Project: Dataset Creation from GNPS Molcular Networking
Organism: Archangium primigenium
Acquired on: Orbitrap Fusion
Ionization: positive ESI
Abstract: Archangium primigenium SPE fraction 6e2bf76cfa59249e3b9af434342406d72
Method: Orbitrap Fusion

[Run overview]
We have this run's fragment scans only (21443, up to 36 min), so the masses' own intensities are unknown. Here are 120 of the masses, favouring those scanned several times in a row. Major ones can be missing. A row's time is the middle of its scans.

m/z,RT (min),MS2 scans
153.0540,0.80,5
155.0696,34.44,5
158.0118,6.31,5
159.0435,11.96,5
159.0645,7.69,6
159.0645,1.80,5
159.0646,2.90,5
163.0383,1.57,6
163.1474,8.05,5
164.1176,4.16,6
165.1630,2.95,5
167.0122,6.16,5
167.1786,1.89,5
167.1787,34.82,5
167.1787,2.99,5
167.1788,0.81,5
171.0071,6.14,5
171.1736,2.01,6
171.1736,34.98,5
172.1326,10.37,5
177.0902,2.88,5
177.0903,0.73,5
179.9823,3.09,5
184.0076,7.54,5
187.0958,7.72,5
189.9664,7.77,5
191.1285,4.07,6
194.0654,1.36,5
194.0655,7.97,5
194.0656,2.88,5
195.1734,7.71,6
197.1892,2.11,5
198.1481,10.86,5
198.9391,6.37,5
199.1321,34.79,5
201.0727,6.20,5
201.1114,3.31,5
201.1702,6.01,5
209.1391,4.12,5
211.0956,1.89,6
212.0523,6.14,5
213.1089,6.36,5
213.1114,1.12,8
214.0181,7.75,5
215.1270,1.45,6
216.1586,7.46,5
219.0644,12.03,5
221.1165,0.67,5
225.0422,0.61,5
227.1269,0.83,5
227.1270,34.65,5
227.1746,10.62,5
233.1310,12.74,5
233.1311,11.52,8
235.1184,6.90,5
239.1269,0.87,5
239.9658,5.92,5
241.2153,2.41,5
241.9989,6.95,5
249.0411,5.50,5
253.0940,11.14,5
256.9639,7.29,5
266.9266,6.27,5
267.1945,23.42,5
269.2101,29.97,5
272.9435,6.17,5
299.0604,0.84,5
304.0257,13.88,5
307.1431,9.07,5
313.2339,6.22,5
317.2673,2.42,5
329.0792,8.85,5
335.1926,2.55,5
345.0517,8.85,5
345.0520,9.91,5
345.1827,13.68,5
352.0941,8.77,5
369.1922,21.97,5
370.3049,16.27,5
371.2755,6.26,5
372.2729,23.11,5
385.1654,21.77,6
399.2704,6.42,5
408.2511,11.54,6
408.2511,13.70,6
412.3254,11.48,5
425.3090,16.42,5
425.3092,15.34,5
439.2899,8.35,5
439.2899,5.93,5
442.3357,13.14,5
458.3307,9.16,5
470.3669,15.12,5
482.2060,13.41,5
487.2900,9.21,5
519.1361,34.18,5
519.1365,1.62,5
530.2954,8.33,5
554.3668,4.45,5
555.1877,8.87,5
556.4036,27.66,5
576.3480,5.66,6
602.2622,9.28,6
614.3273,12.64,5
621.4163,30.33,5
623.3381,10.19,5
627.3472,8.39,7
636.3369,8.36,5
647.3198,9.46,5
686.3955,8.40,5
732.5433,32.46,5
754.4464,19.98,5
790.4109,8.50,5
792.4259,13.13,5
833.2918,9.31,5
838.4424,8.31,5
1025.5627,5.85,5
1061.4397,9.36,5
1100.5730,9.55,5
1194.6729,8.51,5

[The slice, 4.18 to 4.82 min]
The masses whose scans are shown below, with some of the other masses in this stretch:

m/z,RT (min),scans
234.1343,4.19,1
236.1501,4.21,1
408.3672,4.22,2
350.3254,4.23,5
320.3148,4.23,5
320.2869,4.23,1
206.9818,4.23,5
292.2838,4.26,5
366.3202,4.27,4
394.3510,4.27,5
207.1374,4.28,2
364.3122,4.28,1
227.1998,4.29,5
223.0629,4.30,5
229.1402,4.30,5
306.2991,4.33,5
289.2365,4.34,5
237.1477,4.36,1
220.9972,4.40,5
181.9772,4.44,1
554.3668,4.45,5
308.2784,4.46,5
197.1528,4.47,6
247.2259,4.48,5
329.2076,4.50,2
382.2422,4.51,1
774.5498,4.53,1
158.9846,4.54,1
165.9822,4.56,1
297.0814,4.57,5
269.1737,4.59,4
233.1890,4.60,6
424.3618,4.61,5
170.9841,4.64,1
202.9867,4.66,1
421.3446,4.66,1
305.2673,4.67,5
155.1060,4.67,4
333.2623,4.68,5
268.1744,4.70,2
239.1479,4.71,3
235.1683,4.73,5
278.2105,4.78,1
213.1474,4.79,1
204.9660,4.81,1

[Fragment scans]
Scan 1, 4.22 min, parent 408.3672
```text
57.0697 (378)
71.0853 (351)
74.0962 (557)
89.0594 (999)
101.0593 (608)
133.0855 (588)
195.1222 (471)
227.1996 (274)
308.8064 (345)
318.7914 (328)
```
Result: Ion formula C22H50NO5+; adduct and structure open. (p = 0.92).
Peaks:
  57.0697 = C4H9+
  71.0853 = C5H11+
  101.0593 = C5H9O2+
  195.1222 = C8H19O5+

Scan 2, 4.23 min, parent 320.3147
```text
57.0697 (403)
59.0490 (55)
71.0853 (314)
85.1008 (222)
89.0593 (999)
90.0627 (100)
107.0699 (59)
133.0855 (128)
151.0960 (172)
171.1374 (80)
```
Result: Tentative composition C18H42NO3+. (p = 0.70).
Ranked candidates for C18H38O3 [M+NH4]+:
  0.23 2-(2-tetradecoxyethoxy)ethanol, CCCCCCCCCCCCCCOCCOCCO
  0.77 something else
Peaks:
  57.0697 = C4H9+
  59.0490 = C3H7O+
  71.0853 = C5H11+
  85.1008 = C6H13+
  107.0699 = C4H11O3+
  171.1374 = C10H19O2+

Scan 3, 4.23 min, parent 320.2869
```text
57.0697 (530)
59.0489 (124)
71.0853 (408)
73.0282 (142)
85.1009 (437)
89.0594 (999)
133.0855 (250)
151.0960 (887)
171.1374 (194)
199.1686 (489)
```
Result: Tentatively Triethylene Glycol Monododecyl Ether, CCCCCCCCCCCCOCCOCCOCCO or a related isomer (C18H38O4, [M+H]+). The selected precursor is its M+1 isotope peak. (p = 0.63)

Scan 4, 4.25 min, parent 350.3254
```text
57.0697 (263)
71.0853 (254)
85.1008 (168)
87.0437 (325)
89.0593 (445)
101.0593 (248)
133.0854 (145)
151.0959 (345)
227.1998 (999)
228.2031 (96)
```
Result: Ion C19H44NO4+, likely [M+NH4]+ of C19H40O4; structure open. (p = 0.88). Likely class: Organooxygen compounds.
Ranked candidates for C19H40O4 [M+NH4]+:
  0.45 2-[2-(2-tridecoxyethoxy)ethoxy]ethanol, CCCCCCCCCCCCCOCCOCCOCCO
  0.05 2-[2-[2-(11-methyldodecoxy)ethoxy]ethoxy]ethanol, CC(C)CCCCCCCCCCOCCOCCOCCO
  0.50 something else
Peaks:
  57.0697 = C4H9+
  71.0853 = C5H11+
  85.1008 = C6H13+
  87.0437 = C4H7O2+
  101.0593 = C5H9O2+
  151.0959 = C6H15O4+

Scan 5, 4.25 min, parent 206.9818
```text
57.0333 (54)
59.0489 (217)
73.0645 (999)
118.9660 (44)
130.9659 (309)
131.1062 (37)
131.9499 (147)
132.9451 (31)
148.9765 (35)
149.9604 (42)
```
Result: Precursor loses C2H5NO2 to 131.9499.

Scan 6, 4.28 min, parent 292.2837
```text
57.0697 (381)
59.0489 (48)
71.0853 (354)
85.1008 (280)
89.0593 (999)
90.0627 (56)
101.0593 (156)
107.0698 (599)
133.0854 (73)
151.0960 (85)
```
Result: Ion C16H38NO3+, likely [M+NH4]+ of C16H34O3; structure open. (p = 0.98). Likely class: Organooxygen compounds.
Ranked candidates for C16H34O3 [M+NH4]+:
  0.10 2-(2-dodecoxyethoxy)ethanol, CCCCCCCCCCCCOCCOCCO
  0.90 something else
Peaks:
  57.0697 = C4H9+
  59.0489 = C3H7O+
  71.0853 = C5H11+
  85.1008 = C6H13+
  101.0593 = C5H9O2+
  107.0698 = C4H11O3+

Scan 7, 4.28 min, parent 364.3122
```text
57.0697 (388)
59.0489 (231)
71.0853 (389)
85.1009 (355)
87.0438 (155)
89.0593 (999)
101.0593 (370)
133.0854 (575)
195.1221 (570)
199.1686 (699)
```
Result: Ion C20H43O5+, likely [M+H]+ of C20H42O5; structure open. The selected precursor is its M+1 isotope peak. (p = 0.74)

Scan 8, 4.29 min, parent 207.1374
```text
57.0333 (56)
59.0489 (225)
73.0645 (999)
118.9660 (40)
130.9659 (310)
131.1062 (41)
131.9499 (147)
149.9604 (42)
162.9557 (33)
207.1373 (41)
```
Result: Tentative composition C13H19O2+. (p = 0.84).
Peaks:
  57.0333 = C3H5O+
  59.0489 = C3H7O+
  73.0645 = C4H9O+
  131.1062 = C7H15O2+
  207.1373 = precursor

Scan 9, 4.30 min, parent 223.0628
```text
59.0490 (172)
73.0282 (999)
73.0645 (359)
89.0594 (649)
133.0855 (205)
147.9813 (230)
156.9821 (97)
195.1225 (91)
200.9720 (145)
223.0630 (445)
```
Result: Fragments with one fitting formula: 133.0855 C6H13O3+, 89.0594 C4H9O2+, 73.0645 C4H9O+, 73.0282 C3H5O2+, 59.0490 C3H7O+. Commonly read as 133.0855 (polyethylene glycol unit), 89.0594 (polyethylene glycol unit), though other structures fit.

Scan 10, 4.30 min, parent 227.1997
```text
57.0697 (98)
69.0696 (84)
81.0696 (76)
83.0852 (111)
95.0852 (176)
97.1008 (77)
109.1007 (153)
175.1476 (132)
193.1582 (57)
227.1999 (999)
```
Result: Ion formula C14H27O2+; adduct and structure open. May be an in-source fragment. (p = 1.00).
Peaks:
  57.0697 = C4H9+
  69.0696 = C5H9+
  81.0696 = C6H9+
  83.0852 = C6H11+
  95.0852 = C7H11+
  97.1008 = C7H13+
  109.1007 = C8H13+
  175.1476 = C13H19+
  193.1582 = C13H21O+
  227.1999 = precursor

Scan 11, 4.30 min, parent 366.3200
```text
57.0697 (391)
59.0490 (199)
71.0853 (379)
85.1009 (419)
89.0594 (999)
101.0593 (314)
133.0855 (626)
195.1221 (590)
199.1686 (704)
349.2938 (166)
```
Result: Tentatively 2-[2-[2-(2-undecoxyethoxy)ethoxy]ethoxy]ethanol, CCCCCCCCCCCOCCOCCOCCOCCO or a related isomer (C19H40O5, [M+NH4]+). (p = 0.52). Likely class: Organooxygen compounds.
Ranked candidates for C19H40O5 [M+NH4]+:
  0.16 2-[2-[2-(2-undecoxyethoxy)ethoxy]ethoxy]ethanol, CCCCCCCCCCCOCCOCCOCCOCCO
  0.84 something else
Peaks:
  57.0697 = C4H9+
  59.0490 = C3H7O+
  71.0853 = C5H11+
  85.1009 = C6H13+
  101.0593 = C5H9O2+
  195.1221 = C8H19O5+
  199.1686 = C12H23O2+
  349.2938 = C19H41O5+

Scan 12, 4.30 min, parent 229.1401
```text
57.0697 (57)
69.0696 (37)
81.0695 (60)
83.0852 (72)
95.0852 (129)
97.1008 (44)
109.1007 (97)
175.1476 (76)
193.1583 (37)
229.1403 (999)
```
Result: Ion C10H22NaO4+, likely [M+Na]+ of C10H22O4; structure open. (p = 0.90). Likely class: Organooxygen compounds. Another ion of the same compound would help confirm this.
Peaks:
  57.0697 = C4H9+
  69.0696 = C5H9+
  81.0695 = C6H9+
  83.0852 = C6H11+
  95.0852 = C7H11+
  97.1008 = C7H13+
  109.1007 = C8H13+
  229.1403 = precursor

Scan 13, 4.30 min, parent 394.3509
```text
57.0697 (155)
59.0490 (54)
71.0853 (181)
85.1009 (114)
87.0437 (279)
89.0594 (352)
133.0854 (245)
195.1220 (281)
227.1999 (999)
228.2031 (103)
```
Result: Tentative composition C21H48NO5+. (p = 0.84).
Peaks:
  57.0697 = C4H9+
  59.0490 = C3H7O+
  71.0853 = C5H11+
  85.1009 = C6H13+
  87.0437 = C4H7O2+
  195.1220 = C8H19O5+

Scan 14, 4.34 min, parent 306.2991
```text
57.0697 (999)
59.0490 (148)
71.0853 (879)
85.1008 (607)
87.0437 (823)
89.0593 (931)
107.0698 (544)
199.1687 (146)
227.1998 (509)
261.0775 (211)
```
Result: Ion C17H40NO3+, likely [M+NH4]+ of C17H36O3; structure open. (p = 0.97).
Peaks:
  57.0697 = C4H9+
  59.0490 = C3H7O+
  71.0853 = C5H11+
  85.1008 = C6H13+
  87.0437 = C4H7O2+
  107.0698 = C4H11O3+

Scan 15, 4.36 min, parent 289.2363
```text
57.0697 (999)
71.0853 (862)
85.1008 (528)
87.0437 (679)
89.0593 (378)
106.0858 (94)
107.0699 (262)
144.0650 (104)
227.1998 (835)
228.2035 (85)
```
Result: Ion C16H33O4+, likely [M+H]+ of C16H32O4; structure open. (p = 1.00). Likely class: Fatty Acyls.
Peaks:
  57.0697 = C4H9+
  71.0853 = C5H11+
  85.1008 = C6H13+
  87.0437 = C4H7O2+
  107.0699 = C4H11O3+
  227.1998 = C14H27O2+

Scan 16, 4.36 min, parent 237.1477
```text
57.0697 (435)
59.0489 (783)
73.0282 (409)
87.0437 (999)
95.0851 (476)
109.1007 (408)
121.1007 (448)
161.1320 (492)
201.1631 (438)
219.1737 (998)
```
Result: Ion C14H21O3+, likely [M+H]+ of C14H20O3; structure open. (p = 0.96).
Peaks:
  57.0697 = C4H9+
  59.0489 = C3H7O+
  73.0282 = C3H5O2+
  87.0437 = C4H7O2+
  95.0851 = C7H11+
  109.1007 = C8H13+
  121.1007 = C9H13+
  161.1320 = C12H17+

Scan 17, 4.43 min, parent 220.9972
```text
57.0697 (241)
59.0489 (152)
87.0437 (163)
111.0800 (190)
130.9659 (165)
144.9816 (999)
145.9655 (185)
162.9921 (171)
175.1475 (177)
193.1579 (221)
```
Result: Precursor loses C2H5NO2 to 145.9655.

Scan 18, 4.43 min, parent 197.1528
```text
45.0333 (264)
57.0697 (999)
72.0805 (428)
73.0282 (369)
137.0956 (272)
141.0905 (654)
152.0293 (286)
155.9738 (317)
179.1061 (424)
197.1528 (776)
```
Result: Precursor loses C4H8 to 141.0905. Fragments with one fitting formula: 141.0905 C8H13O2+, 137.0956 C9H13O+, 73.0282 C3H5O2+, 57.0697 C4H9+, 45.0333 C2H5O+.

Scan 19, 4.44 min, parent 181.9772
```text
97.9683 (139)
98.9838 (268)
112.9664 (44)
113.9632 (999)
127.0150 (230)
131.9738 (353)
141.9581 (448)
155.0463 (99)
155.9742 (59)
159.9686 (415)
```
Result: Reads as inorganic or metal-containing ion. (p = 0.80)

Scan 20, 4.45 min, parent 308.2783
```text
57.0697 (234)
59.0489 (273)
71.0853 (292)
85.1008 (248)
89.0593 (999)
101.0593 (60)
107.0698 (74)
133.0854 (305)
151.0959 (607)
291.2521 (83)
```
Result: Ion C16H38NO4+, likely [M+NH4]+ of C16H34O4; structure open. (p = 0.95). Likely class: Organooxygen compounds.
Ranked candidates for C16H34O4 [M+NH4]+:
  0.49 2-[2-(2-decoxyethoxy)ethoxy]ethanol, CCCCCCCCCCOCCOCCOCCO
  0.14 2-[2-[2-(8-methylnonoxy)ethoxy]ethoxy]ethanol, CC(C)CCCCCCCOCCOCCOCCO
  0.06 2-[2-[2-(3-methylnonoxy)ethoxy]ethoxy]ethanol, CCCCCCC(C)CCOCCOCCOCCO
  0.04 2-[2-[2-(7-methylnonoxy)ethoxy]ethoxy]ethanol, CCC(C)CCCCCCOCCOCCOCCO
  0.27 something else
Peaks:
  57.0697 = C4H9+
  59.0489 = C3H7O+
  71.0853 = C5H11+
  85.1008 = C6H13+
  101.0593 = C5H9O2+
  107.0698 = C4H11O3+
  151.0959 = C6H15O4+
  291.2521 = C16H35O4+

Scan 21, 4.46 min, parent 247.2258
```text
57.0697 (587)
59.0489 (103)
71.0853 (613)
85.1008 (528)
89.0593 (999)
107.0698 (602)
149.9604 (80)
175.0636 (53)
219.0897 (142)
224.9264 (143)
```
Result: Ion C14H31O3+, likely [M+H]+ of C14H30O3; structure open. (p = 0.99).
Ranked candidates for C14H30O3 [M+H]+:
  0.13 2-(2-decoxyethoxy)ethanol, CCCCCCCCCCOCCOCCO
  0.87 something else
Peaks:
  57.0697 = C4H9+
  59.0489 = C3H7O+
  71.0853 = C5H11+
  85.1008 = C6H13+
  107.0698 = C4H11O3+

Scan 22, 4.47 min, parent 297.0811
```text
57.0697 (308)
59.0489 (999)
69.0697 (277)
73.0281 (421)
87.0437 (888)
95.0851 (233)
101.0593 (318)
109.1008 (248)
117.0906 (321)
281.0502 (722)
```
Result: Fragments with one fitting formula: 101.0593 C5H9O2+, 95.0851 C7H11+, 87.0437 C4H7O2+, 73.0281 C3H5O2+, 69.0697 C5H9+, 59.0489 C3H7O+, 57.0697 C4H9+.

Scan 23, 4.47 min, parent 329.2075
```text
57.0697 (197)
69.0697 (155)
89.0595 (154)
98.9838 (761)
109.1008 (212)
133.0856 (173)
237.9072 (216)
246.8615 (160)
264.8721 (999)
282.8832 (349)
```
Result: Ion C16H34KO4+, likely [M+K]+ of C16H34O4; structure open. (p = 0.90). Likely class: Organooxygen compounds. Another ion of the same compound would help confirm this.
Peaks:
  57.0697 = C4H9+
  69.0697 = C5H9+
  98.9838 = C2H4KO2+
  109.1008 = C8H13+

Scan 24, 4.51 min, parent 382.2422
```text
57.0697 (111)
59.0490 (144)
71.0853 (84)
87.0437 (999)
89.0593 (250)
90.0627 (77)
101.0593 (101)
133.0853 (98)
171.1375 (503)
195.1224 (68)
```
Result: Candidate ion formulas, none certain: C17H36NO8+, score 0.59. The first would be C17H32O8 as [M+NH4]+. Under C17H36NO8+: fragments: 195.1224 C8H19O5+, 171.1375 C10H19O2+, 133.0853 C6H13O3+, 101.0593 C5H9O2+, 89.0593 C4H9O2+, 87.0437 C4H7O2+, 71.0853 C5H11+, 59.0490 C3H7O+, 57.0697 C4H9+.

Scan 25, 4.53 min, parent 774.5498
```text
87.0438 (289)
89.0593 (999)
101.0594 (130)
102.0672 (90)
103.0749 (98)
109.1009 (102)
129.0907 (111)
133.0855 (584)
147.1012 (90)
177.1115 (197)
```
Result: Fragments with one fitting formula: 147.1012 C7H15O3+, 133.0855 C6H13O3+, 129.0907 C7H13O2+, 109.1009 C8H13+, 103.0749 C5H11O2+, 101.0594 C5H9O2+, 89.0593 C4H9O2+, 87.0438 C4H7O2+. Commonly read as 133.0855 (polyethylene glycol unit), 89.0593 (polyethylene glycol unit), though other structures fit.

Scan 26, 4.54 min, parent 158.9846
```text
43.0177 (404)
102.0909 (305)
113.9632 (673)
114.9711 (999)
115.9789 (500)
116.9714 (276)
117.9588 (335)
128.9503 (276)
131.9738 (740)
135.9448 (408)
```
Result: Probably not a sample metabolite as such: iron adduct ion, FeC3H7N2O2+. (p = 0.97)

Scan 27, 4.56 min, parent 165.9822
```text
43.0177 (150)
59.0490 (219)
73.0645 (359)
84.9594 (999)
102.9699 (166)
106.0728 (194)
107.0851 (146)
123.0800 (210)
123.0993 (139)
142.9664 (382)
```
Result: Fragments with one fitting formula: 43.0177 C2H3O+.

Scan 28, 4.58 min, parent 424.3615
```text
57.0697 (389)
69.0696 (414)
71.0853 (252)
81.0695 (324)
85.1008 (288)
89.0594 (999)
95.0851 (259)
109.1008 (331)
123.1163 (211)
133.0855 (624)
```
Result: [M+NH4]+ of C22H46O6; probably Laureth-5, CCCCCCCCCCCCOCCOCCOCCOCCOCCO or a near isomer. (p = 0.76).
Ranked candidates for C22H46O6 [M+NH4]+:
  0.26 Laureth-5, CCCCCCCCCCCCOCCOCCOCCOCCOCCO
  0.03 CCCCCCC(C)CCCCOCCOCCOCCOCCOCCO
  0.03 CCCCCCCCC(C)CCOCCOCCOCCOCCOCCO
  0.68 something else
Peaks:
  57.0697 = C4H9+
  69.0696 = C5H9+
  71.0853 = C5H11+
  81.0695 = C6H9+
  85.1008 = C6H13+
  95.0851 = C7H11+
  109.1008 = C8H13+
  123.1163 = C9H15+

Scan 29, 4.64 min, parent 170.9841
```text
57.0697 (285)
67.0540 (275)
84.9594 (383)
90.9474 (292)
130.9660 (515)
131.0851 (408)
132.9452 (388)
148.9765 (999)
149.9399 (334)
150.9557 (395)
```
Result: No annotation.

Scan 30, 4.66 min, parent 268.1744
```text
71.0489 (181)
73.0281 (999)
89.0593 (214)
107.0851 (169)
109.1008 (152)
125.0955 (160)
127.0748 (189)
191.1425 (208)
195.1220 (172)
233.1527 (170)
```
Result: Ion C11H26NO6+, likely [M+NH4]+ of C11H22O6; structure open. (p = 0.95).
Peaks:
  71.0489 = C4H7O+
  73.0281 = C3H5O2+
  89.0593 = C4H9O2+
  107.0851 = C8H11+
  109.1008 = C8H13+
  125.0955 = C8H13O+
  127.0748 = C7H11O2+
  195.1220 = C8H19O5+

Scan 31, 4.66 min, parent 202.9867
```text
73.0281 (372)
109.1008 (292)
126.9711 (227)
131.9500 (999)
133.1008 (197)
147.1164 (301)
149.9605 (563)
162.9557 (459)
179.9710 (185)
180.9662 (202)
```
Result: Probably not a sample metabolite as such: iron adduct ion, FeC5H9NO4+. (p = 0.92)

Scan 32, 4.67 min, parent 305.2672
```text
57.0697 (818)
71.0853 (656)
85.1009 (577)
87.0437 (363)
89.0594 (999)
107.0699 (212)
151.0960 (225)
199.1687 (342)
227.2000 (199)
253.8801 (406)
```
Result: Ion C17H37O4+, likely [M+H]+ of C17H36O4; structure open. (p = 0.99). Likely class: Organooxygen compounds.
Ranked candidates for C17H36O4 [M+H]+:
  0.16 2-[2-(2-undecoxyethoxy)ethoxy]ethanol, CCCCCCCCCCCOCCOCCOCCO
  0.84 something else
Peaks:
  57.0697 = C4H9+
  71.0853 = C5H11+
  85.1009 = C6H13+
  87.0437 = C4H7O2+
  107.0699 = C4H11O3+
  151.0960 = C6H15O4+
  227.2000 = C14H27O2+

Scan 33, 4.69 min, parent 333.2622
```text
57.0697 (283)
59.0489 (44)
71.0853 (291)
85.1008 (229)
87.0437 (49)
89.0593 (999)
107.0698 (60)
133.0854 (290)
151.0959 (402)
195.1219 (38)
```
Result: Ion formula C18H37O5+; adduct and structure open. (p = 0.99). Likely class: Organooxygen compounds.
Ranked candidates:
  0.17 2-[2-[2-[2-[(E)-dec-1-enoxy]ethoxy]ethoxy]ethoxy]ethanol, CCCCCCCCC=COCCOCCOCCOCCO as [M+H]+
  0.13 3,6,9,12,15-Pentaoxatricosan-1-ol, CCCCCCCCOCCOCCOCCOCCOCCO as [M+H-H2O]+
  0.70 something else
Peaks:
  57.0697 = C4H9+
  59.0489 = C3H7O+
  71.0853 = C5H11+
  85.1008 = C6H13+
  87.0437 = C4H7O2+
  107.0698 = C4H11O3+
  151.0959 = C6H15O4+

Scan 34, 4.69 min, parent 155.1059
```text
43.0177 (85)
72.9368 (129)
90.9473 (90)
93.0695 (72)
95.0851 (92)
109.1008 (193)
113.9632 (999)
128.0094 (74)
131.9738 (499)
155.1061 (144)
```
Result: Ion C9H15O2+, likely [M+H]+ of C9H14O2; structure open. Some main peaks are unassigned, so the spectrum may be mixed.

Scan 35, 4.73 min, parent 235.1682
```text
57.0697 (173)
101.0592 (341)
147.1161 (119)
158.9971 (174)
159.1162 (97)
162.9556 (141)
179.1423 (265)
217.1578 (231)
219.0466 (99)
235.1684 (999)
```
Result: Ion formula C15H23O2+; adduct and structure open. (p = 1.00).
Peaks:
  57.0697 = C4H9+
  101.0592 = C5H9O2+
  147.1161 = C11H15+
  159.1162 = C12H15+
  179.1423 = C12H19O+
  217.1578 = C15H21O+
  235.1684 = precursor

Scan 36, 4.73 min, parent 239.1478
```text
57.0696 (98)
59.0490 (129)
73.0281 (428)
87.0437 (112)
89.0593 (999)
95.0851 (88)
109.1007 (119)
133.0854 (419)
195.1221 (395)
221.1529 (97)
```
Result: Ion formula C10H23O6+; adduct and structure open. (p = 1.00). Likely class: Organooxygen compounds. May be an in-source fragment.
Peaks:
  57.0696 = C4H9+
  59.0490 = C3H7O+
  73.0281 = C3H5O2+
  87.0437 = C4H7O2+
  89.0593 = C4H9O2+
  95.0851 = C7H11+
  109.1007 = C8H13+
  133.0854 = C6H13O3+
  195.1221 = C8H19O5+

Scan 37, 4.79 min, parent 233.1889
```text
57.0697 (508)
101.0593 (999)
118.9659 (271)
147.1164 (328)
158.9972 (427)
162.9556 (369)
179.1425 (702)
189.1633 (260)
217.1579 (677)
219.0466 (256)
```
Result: Tentative composition C16H25O+. (p = 0.88).
Peaks:
  57.0697 = C4H9+
  147.1164 = C11H15+
  179.1425 = C12H19O+
  189.1633 = C14H21+
  217.1579 = C15H21O+

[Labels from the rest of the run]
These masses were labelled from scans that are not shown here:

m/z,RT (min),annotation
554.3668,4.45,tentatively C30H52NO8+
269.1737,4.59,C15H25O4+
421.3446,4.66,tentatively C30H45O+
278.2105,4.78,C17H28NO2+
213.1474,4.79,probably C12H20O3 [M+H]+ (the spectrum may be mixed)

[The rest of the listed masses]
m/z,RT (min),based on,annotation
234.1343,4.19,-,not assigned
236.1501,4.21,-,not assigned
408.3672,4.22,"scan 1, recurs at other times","C22H50NO5+ (perhaps background, or a peak's tail)"
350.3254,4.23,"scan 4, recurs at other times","probably C19H40O4 [M+NH4]+ (perhaps background, or a peak's tail)"
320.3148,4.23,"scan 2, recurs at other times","tentatively C18H42NO3+ (perhaps background, or a peak's tail)"
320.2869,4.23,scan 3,perhaps an isotope peak of C18H39O4+
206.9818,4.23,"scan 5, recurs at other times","not assigned (perhaps background, or a peak's tail)"
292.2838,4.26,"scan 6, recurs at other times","probably C16H34O3 [M+NH4]+ (perhaps background, or a peak's tail)"
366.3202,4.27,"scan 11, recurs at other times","tentatively 2-[2-[2-(2-undecoxyethoxy)ethoxy]ethoxy]ethanol or an isomer, C19H40O5 [M+NH4]+, usually a lab contaminant (perhaps background, or a peak's tail)"
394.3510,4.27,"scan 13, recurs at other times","tentatively C21H48NO5+ (perhaps background, or a peak's tail)"
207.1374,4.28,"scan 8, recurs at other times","tentatively C13H19O2+ (perhaps background, or a peak's tail)"
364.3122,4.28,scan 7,perhaps an isotope peak of C20H43O5+
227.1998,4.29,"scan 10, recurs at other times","C14H27O2+ (perhaps background, or a peak's tail)"
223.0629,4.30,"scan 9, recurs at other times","not assigned (perhaps background, or a peak's tail)"
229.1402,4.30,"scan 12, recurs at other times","probably C10H22O4 [M+Na]+ (perhaps background, or a peak's tail)"
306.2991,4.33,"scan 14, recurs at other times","probably C17H36O3 [M+NH4]+ (perhaps background, or a peak's tail)"
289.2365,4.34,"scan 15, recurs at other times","probably C16H32O4 [M+H]+ (perhaps background, or a peak's tail)"
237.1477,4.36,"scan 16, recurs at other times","probably C14H20O3 [M+H]+ (perhaps background, or a peak's tail)"
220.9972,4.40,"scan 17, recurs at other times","not assigned (perhaps background, or a peak's tail)"
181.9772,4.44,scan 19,probably an inorganic or metal-containing ion
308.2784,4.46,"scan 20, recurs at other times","probably C16H34O4 [M+NH4]+ (perhaps background, or a peak's tail)"
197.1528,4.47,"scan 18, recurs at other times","not assigned (perhaps background, or a peak's tail)"
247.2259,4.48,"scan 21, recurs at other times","probably C14H30O3 [M+H]+ (perhaps background, or a peak's tail)"
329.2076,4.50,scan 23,probably C16H34O4 [M+K]+
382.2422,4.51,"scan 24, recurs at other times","not assigned (perhaps background, or a peak's tail)"
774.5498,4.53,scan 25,not assigned
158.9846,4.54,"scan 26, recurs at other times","probably an iron adduct ion (perhaps background, or a peak's tail)"
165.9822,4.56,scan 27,not assigned
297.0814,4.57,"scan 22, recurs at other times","not assigned (perhaps background, or a peak's tail)"
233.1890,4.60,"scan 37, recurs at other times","tentatively C16H25O+ (perhaps background, or a peak's tail)"
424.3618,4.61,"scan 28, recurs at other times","likely Laureth-5 or an isomer, C22H46O6 [M+NH4]+, usually a lab contaminant (perhaps background, or a peak's tail)"
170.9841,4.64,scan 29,not assigned
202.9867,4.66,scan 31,probably an iron adduct ion
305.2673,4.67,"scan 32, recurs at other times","probably C17H36O4 [M+H]+ (perhaps background, or a peak's tail)"
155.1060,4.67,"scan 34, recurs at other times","probably C9H14O2 [M+H]+ (the spectrum may be mixed) (perhaps background, or a peak's tail)"
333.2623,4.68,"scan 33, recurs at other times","C18H37O5+ (perhaps background, or a peak's tail)"
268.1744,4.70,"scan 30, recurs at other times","probably C11H22O6 [M+NH4]+ (perhaps background, or a peak's tail)"
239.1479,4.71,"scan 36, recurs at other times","C10H23O6+ (perhaps background, or a peak's tail)"
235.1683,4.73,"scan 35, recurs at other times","C15H23O2+ (perhaps background, or a peak's tail)"
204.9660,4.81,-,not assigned